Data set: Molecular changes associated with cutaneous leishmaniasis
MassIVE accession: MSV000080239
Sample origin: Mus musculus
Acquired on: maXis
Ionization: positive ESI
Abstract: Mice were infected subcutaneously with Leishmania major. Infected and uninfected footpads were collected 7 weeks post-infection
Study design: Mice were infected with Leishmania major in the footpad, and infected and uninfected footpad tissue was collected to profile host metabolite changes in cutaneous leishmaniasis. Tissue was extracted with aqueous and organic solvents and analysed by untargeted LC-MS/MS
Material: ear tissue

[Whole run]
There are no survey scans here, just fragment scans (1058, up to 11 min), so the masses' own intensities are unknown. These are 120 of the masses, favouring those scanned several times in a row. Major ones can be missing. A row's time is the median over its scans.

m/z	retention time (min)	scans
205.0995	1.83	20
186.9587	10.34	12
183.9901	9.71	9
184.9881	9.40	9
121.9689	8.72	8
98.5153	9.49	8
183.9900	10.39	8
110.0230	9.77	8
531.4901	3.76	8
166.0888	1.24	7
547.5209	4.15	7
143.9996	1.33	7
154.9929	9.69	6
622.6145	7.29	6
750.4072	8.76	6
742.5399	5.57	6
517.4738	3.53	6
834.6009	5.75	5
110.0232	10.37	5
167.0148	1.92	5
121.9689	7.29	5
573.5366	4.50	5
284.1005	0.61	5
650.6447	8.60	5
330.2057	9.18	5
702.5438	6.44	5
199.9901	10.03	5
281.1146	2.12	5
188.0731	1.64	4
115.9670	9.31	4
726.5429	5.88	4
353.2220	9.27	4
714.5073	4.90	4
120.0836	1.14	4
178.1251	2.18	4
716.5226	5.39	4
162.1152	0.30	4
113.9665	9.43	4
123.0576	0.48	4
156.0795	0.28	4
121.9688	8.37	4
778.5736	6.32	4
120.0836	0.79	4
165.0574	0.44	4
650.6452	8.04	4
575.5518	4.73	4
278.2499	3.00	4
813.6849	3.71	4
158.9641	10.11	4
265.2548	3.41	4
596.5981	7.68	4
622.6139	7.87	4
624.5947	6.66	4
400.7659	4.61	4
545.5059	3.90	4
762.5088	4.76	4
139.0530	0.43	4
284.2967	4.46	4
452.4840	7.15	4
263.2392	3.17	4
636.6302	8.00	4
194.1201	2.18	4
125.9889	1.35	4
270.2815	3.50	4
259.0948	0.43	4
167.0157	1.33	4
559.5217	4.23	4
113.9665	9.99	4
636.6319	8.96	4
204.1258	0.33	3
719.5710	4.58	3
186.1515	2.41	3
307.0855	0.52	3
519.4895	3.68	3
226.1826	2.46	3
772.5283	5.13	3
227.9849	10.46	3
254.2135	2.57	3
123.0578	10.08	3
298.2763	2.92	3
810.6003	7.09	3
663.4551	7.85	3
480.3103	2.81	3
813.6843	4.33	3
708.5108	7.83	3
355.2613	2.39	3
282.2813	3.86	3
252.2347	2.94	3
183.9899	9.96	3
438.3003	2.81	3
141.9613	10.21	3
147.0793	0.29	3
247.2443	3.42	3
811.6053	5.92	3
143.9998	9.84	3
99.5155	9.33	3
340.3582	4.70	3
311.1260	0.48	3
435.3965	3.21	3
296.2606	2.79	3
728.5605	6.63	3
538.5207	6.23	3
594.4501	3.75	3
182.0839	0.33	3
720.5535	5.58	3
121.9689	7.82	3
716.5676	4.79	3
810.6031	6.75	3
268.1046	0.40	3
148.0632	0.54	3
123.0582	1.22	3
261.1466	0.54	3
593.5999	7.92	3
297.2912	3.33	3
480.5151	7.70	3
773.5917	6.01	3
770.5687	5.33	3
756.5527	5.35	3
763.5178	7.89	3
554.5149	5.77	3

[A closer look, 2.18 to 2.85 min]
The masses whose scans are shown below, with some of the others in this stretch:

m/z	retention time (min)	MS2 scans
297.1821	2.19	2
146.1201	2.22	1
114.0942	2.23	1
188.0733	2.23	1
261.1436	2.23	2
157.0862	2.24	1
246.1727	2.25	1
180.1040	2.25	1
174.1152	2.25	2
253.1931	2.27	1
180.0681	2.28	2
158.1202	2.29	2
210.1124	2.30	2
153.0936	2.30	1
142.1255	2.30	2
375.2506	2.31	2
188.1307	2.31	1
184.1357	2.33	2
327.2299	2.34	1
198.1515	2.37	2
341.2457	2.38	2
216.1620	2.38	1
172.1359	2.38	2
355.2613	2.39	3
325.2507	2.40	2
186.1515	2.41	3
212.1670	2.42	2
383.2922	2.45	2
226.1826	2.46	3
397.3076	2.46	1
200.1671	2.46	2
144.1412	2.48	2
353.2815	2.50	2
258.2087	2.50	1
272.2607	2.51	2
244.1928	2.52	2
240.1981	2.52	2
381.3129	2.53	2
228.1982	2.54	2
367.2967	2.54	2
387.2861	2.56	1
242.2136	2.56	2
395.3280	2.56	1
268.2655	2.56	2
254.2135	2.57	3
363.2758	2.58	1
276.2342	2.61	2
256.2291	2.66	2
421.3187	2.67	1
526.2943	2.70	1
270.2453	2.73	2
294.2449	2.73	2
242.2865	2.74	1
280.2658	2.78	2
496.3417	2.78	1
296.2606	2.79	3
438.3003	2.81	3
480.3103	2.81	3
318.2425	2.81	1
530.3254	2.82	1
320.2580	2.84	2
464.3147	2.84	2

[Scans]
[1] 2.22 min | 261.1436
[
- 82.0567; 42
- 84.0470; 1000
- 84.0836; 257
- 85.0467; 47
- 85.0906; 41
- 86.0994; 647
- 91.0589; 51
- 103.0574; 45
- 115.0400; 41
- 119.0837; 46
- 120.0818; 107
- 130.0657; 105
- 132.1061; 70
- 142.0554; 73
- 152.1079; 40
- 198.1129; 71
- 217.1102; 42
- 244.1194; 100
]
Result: Likely formula C11H20N2O5 ([M+H]+, ion C11H21N2O5+). Some main peaks are unassigned, so the spectrum may be mixed.

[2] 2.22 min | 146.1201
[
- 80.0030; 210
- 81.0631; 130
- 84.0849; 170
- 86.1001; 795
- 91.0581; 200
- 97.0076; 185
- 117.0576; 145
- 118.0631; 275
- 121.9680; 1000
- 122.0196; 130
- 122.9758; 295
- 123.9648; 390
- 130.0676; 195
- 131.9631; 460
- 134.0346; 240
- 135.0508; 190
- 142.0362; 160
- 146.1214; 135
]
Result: Precursor loses C2H4O2 to 86.1001. No formula scored well. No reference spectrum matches.

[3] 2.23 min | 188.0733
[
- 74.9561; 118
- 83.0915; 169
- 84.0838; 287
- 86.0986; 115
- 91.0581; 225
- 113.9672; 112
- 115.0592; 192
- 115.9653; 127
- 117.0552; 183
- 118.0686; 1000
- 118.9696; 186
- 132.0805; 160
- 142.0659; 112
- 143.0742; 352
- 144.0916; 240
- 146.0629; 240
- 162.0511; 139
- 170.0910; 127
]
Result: Precursor loses C2H2O to 146.0629. Fragments with one fitting formula: 142.0659 C10H8N+. No formula scored well. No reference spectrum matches.

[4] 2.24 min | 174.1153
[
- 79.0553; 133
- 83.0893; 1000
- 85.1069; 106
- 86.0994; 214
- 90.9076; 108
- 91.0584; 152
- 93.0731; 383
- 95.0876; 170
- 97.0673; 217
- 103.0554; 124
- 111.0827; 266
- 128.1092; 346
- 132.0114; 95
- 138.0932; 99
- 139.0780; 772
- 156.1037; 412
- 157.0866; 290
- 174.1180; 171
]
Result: Precursor loses H2O + NH3 to 139.0780, CH2O2 to 128.1092. Fragments with one fitting formula: 103.0554 C8H7+. No formula scored well. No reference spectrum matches.

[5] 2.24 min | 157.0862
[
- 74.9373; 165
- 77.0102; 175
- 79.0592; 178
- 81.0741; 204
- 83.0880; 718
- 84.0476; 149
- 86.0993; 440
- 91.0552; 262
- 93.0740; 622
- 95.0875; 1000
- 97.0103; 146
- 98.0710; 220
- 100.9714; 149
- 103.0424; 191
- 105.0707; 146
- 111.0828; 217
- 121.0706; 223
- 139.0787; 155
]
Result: Tentative composition C8H13O3+. Some main peaks are unassigned, so the spectrum may be mixed.

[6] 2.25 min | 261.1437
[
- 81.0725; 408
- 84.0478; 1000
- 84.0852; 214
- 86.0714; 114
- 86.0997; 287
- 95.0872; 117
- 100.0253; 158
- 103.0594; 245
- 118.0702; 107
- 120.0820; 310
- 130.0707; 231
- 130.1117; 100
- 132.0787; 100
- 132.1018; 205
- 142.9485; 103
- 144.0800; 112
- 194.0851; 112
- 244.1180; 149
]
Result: Tentative composition C11H21N2O5+. A better scan would help confirm this.

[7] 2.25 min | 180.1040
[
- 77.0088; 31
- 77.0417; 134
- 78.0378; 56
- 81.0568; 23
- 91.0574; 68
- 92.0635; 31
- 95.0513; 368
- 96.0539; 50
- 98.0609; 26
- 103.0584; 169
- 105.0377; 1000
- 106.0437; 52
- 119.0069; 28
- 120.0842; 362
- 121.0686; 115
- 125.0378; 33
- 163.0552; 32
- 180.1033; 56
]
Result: Tentative composition C10H14NO2+. Some main peaks are unassigned, so the spectrum may be mixed.

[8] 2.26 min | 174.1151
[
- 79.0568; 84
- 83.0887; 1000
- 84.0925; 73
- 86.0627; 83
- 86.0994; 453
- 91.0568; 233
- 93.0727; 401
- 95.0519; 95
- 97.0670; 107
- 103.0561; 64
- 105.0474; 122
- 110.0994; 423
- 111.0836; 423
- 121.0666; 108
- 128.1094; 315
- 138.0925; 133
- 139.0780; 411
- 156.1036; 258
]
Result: Precursor loses H2O to 156.1036, H2O + NH3 to 139.0780, CH2O2 to 128.1094, CH2O2 + H2O to 110.0994. Fragments with one fitting formula: 156.1036 C8H14NO2+. No formula scored well. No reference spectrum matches.

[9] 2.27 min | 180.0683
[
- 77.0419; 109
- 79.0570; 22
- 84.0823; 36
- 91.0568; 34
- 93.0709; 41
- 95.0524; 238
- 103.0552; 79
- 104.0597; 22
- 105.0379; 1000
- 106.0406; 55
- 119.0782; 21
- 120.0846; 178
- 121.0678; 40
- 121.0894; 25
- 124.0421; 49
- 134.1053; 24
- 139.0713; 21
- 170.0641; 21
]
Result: Ranked ion formulas (unconfirmed): C6H14NO3S+, score 0.63. The first would be C6H13NO3S as [M+H]+. Assuming C6H14NO3S+: assigned ions: 124.0421 C3H10NO2S+, 105.0379 C4H9OS+, 77.0419 C3H9S+. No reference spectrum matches.

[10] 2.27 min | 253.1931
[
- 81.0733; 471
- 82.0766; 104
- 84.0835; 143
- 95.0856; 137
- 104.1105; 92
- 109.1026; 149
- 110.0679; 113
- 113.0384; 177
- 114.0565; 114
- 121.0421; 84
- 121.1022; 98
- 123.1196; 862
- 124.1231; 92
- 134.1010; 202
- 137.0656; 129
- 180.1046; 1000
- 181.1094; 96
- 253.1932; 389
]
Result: Fragments with one fitting formula: 121.1022 C9H13+, 114.0565 C5H8NO2+, 109.1026 C8H13+, 95.0856 C7H11+. No formula scored well. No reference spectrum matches.

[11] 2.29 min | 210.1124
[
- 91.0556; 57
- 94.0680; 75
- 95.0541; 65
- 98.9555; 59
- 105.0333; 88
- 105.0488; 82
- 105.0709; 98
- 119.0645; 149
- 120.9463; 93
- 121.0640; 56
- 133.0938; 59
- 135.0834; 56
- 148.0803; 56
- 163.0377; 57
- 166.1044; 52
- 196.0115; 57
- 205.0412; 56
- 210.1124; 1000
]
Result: Tentative composition C11H16NO3+.

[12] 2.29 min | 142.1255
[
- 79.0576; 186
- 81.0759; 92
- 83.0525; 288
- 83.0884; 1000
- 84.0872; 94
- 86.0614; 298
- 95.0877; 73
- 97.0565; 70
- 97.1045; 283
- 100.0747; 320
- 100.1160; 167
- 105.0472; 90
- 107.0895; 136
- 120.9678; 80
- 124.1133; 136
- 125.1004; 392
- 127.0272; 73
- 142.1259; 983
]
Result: Precursor loses H2O + NH3 to 107.0895, C2H2O to 100.1160, CH3NO to 97.1045, C3H9N to 83.0525. Fragments with one fitting formula: 124.1133 C8H14N+, 86.0614 C4H8NO+. No formula scored well. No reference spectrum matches.

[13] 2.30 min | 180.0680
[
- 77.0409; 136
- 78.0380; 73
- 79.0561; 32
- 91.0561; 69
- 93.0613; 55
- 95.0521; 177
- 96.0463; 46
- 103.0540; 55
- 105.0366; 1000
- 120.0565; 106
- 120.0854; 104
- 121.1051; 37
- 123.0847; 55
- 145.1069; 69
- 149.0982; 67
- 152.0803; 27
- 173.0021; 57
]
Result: Precursor loses C2H5NO2 to 105.0366. Ranked ion formulas (unconfirmed): C6H14NO3S+, score 0.21. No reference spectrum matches.

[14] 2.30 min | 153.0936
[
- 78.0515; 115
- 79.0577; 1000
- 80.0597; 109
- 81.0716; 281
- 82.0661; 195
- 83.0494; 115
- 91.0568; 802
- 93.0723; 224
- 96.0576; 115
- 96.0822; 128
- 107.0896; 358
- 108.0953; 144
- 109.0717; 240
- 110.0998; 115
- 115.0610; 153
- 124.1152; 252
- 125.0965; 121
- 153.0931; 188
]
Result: Precursor loses C2H4O2 to 93.0723. No formula scored well. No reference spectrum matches.

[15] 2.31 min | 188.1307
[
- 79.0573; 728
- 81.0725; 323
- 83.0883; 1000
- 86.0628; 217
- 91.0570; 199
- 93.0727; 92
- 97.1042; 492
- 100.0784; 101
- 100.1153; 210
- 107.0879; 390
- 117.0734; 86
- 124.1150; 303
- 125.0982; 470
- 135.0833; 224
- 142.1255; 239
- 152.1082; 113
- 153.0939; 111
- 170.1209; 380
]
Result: Precursor loses H2O to 170.1209, H2O + NH3 to 153.0939, CH2O2 to 142.1255, CH2O2 + H2O to 124.1150. No formula scored well. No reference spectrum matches.

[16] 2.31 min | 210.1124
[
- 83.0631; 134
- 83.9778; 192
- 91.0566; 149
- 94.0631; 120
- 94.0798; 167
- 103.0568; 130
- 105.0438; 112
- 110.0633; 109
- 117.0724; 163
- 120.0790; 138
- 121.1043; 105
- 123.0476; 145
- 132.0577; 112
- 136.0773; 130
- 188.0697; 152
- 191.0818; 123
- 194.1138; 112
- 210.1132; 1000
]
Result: Tentative composition C11H16NO3+.

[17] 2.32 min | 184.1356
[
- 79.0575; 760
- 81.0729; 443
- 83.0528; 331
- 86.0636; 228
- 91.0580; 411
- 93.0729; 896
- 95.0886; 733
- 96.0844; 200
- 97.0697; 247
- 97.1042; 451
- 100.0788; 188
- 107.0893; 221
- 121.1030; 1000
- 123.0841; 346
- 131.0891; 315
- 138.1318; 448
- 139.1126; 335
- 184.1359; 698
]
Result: Precursor loses C3H9NO2 to 93.0729. No formula scored well. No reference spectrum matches.

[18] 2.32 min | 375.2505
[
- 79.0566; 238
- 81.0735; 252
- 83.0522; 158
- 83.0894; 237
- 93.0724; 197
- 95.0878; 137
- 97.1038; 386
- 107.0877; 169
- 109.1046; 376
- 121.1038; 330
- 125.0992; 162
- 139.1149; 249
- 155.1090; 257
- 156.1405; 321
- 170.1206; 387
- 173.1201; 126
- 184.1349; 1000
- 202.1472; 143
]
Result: No formula scored well. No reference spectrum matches.

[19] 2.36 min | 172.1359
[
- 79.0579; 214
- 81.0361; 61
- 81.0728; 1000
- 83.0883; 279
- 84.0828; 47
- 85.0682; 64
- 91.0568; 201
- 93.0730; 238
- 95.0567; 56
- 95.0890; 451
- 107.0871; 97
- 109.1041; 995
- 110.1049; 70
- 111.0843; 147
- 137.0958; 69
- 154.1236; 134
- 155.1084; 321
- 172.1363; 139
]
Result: Precursor loses NH3 to 155.1084, C3H9NO2 to 81.0728. Fragments with one fitting formula: 155.1084 C9H15O2+. No formula scored well. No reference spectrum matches.

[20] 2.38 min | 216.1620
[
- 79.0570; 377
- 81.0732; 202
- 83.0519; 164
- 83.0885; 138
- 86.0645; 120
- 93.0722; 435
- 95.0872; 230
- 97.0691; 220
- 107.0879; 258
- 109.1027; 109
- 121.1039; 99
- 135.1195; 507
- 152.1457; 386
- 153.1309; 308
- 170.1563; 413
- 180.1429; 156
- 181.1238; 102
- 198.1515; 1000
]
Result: Precursor loses H2O to 198.1515, H2O + NH3 to 181.1238, CH2O2 to 170.1563, CH2O2 + H2O to 152.1457. Fragments with one fitting formula: 109.1027 C8H13+. No formula scored well. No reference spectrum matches.

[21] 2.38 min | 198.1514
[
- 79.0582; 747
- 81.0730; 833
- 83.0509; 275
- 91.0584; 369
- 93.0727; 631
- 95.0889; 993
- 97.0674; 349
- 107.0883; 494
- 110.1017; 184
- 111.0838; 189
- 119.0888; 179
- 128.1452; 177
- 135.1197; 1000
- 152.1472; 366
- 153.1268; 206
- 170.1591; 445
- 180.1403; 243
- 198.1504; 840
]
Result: Precursor loses H2O to 180.1403, CH2O2 to 152.1472, C3H9NO2 to 107.0883. No formula scored well. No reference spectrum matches.

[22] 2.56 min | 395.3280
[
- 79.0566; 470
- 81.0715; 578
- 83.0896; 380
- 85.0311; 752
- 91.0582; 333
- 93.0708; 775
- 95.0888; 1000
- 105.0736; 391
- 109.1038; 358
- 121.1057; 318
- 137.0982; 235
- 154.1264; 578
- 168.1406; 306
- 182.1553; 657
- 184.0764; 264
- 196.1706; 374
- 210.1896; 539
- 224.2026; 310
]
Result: Fragments with one fitting formula: 93.0708 C7H9+, 81.0715 C6H9+. No formula scored well. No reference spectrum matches.

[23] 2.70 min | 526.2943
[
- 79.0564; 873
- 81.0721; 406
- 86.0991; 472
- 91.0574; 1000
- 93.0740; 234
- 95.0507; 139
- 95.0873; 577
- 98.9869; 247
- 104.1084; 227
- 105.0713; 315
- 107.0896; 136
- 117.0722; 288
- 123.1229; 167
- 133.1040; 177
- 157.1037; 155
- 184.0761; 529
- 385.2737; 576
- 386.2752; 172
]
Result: Precursor ion composition C27H45NO7P+; no structure assigned.
Peak assignments:
  m/z 95.0507 C6H7O+
  m/z 104.1084 C5H14NO+
  m/z 105.0713 C8H9+
  m/z 184.0761 C12H10NO+
  m/z 385.2737 C25H37O3+ loss of C2H8NO4P

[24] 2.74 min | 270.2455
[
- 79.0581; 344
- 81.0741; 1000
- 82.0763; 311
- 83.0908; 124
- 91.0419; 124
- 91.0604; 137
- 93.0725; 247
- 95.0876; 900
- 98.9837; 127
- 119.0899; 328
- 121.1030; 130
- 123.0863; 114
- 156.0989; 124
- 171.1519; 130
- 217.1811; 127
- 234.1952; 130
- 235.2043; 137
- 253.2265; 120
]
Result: Tentative composition C16H32NO2+. A better scan would help confirm this. Some main peaks are unassigned, so the spectrum may be mixed.

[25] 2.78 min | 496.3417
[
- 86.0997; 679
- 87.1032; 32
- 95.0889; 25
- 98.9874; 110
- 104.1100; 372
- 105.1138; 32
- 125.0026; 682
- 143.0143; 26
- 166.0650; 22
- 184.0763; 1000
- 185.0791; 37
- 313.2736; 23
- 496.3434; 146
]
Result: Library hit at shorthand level: LPC 16:0 | C24H51NO7P | [M]+. Branching and the place of the chain on the backbone are not determined.
Peak assignments:
  m/z 184.0763 C12H10NO+
  m/z 313.2736 C19H37O3+ loss of C5H14NO4P
  m/z 496.3434 precursor

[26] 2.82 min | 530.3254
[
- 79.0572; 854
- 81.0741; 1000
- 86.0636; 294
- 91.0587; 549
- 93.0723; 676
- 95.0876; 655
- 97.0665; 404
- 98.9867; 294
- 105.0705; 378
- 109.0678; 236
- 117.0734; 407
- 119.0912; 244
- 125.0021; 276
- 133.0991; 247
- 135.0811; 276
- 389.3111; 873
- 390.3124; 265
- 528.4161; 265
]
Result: Ion formula C27H49NO7P+; adduct and structure open. A better scan would help confirm this. Some main peaks are unassigned, so the spectrum may be mixed.

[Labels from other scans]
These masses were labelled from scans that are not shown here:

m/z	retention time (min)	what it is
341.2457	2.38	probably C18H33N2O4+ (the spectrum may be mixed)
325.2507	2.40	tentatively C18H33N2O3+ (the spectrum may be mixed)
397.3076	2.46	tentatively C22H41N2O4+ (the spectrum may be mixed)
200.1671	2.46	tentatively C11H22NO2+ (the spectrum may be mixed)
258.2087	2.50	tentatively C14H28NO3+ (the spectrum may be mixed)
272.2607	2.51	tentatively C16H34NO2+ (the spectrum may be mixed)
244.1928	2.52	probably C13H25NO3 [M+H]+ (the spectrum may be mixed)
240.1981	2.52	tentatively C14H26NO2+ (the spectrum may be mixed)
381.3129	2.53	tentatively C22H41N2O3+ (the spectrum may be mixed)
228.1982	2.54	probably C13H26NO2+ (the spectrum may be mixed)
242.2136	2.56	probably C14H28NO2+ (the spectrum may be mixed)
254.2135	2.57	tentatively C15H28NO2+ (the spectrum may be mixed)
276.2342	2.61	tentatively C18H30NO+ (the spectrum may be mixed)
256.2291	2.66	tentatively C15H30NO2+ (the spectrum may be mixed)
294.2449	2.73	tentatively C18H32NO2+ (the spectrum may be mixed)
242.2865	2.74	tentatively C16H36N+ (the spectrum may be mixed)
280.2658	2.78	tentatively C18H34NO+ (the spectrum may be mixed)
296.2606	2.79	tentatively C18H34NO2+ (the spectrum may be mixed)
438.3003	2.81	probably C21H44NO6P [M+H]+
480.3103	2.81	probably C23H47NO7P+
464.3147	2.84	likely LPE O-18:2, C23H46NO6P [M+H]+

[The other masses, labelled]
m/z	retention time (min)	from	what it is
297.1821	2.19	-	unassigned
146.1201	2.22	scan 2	unassigned
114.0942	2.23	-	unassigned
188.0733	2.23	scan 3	unassigned
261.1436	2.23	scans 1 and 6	probably C11H20N2O5 [M+H]+ (the spectrum may be mixed)
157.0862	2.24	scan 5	tentatively C8H13O3+ (the spectrum may be mixed)
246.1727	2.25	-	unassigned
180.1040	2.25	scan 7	tentatively C10H14NO2+ (the spectrum may be mixed)
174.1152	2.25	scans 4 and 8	unassigned
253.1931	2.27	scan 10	unassigned
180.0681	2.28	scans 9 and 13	unassigned
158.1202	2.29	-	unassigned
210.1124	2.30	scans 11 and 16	tentatively C11H16NO3+
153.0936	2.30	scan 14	unassigned
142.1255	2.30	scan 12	unassigned
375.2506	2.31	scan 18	unassigned
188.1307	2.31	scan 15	unassigned
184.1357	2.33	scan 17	unassigned
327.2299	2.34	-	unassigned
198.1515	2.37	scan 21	unassigned
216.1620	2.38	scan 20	unassigned
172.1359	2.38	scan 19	unassigned
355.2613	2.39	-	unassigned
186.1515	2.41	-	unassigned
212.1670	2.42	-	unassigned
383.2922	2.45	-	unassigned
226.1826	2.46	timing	probably [M+H-H2O]+ of the molecule that gives 244.1928 (C13H25NO3)
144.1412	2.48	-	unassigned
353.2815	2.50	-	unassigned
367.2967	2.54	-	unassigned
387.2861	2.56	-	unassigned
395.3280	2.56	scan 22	unassigned
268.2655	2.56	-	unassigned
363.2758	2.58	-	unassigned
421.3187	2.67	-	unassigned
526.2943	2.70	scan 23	C27H45NO7P+
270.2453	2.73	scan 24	tentatively C16H32NO2+ (the spectrum may be mixed)
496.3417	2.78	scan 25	putatively LPC 16:0, C24H51NO7P [M]+
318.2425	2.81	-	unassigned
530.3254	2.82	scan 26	probably C27H49NO7P+ (the spectrum may be mixed)
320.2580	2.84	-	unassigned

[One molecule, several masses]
- At 2.52 min, 2 masses probably come from one molecule, C13H25NO3: 244.1928 [M+H]+ and 226.1826 [M+H-H2O]+.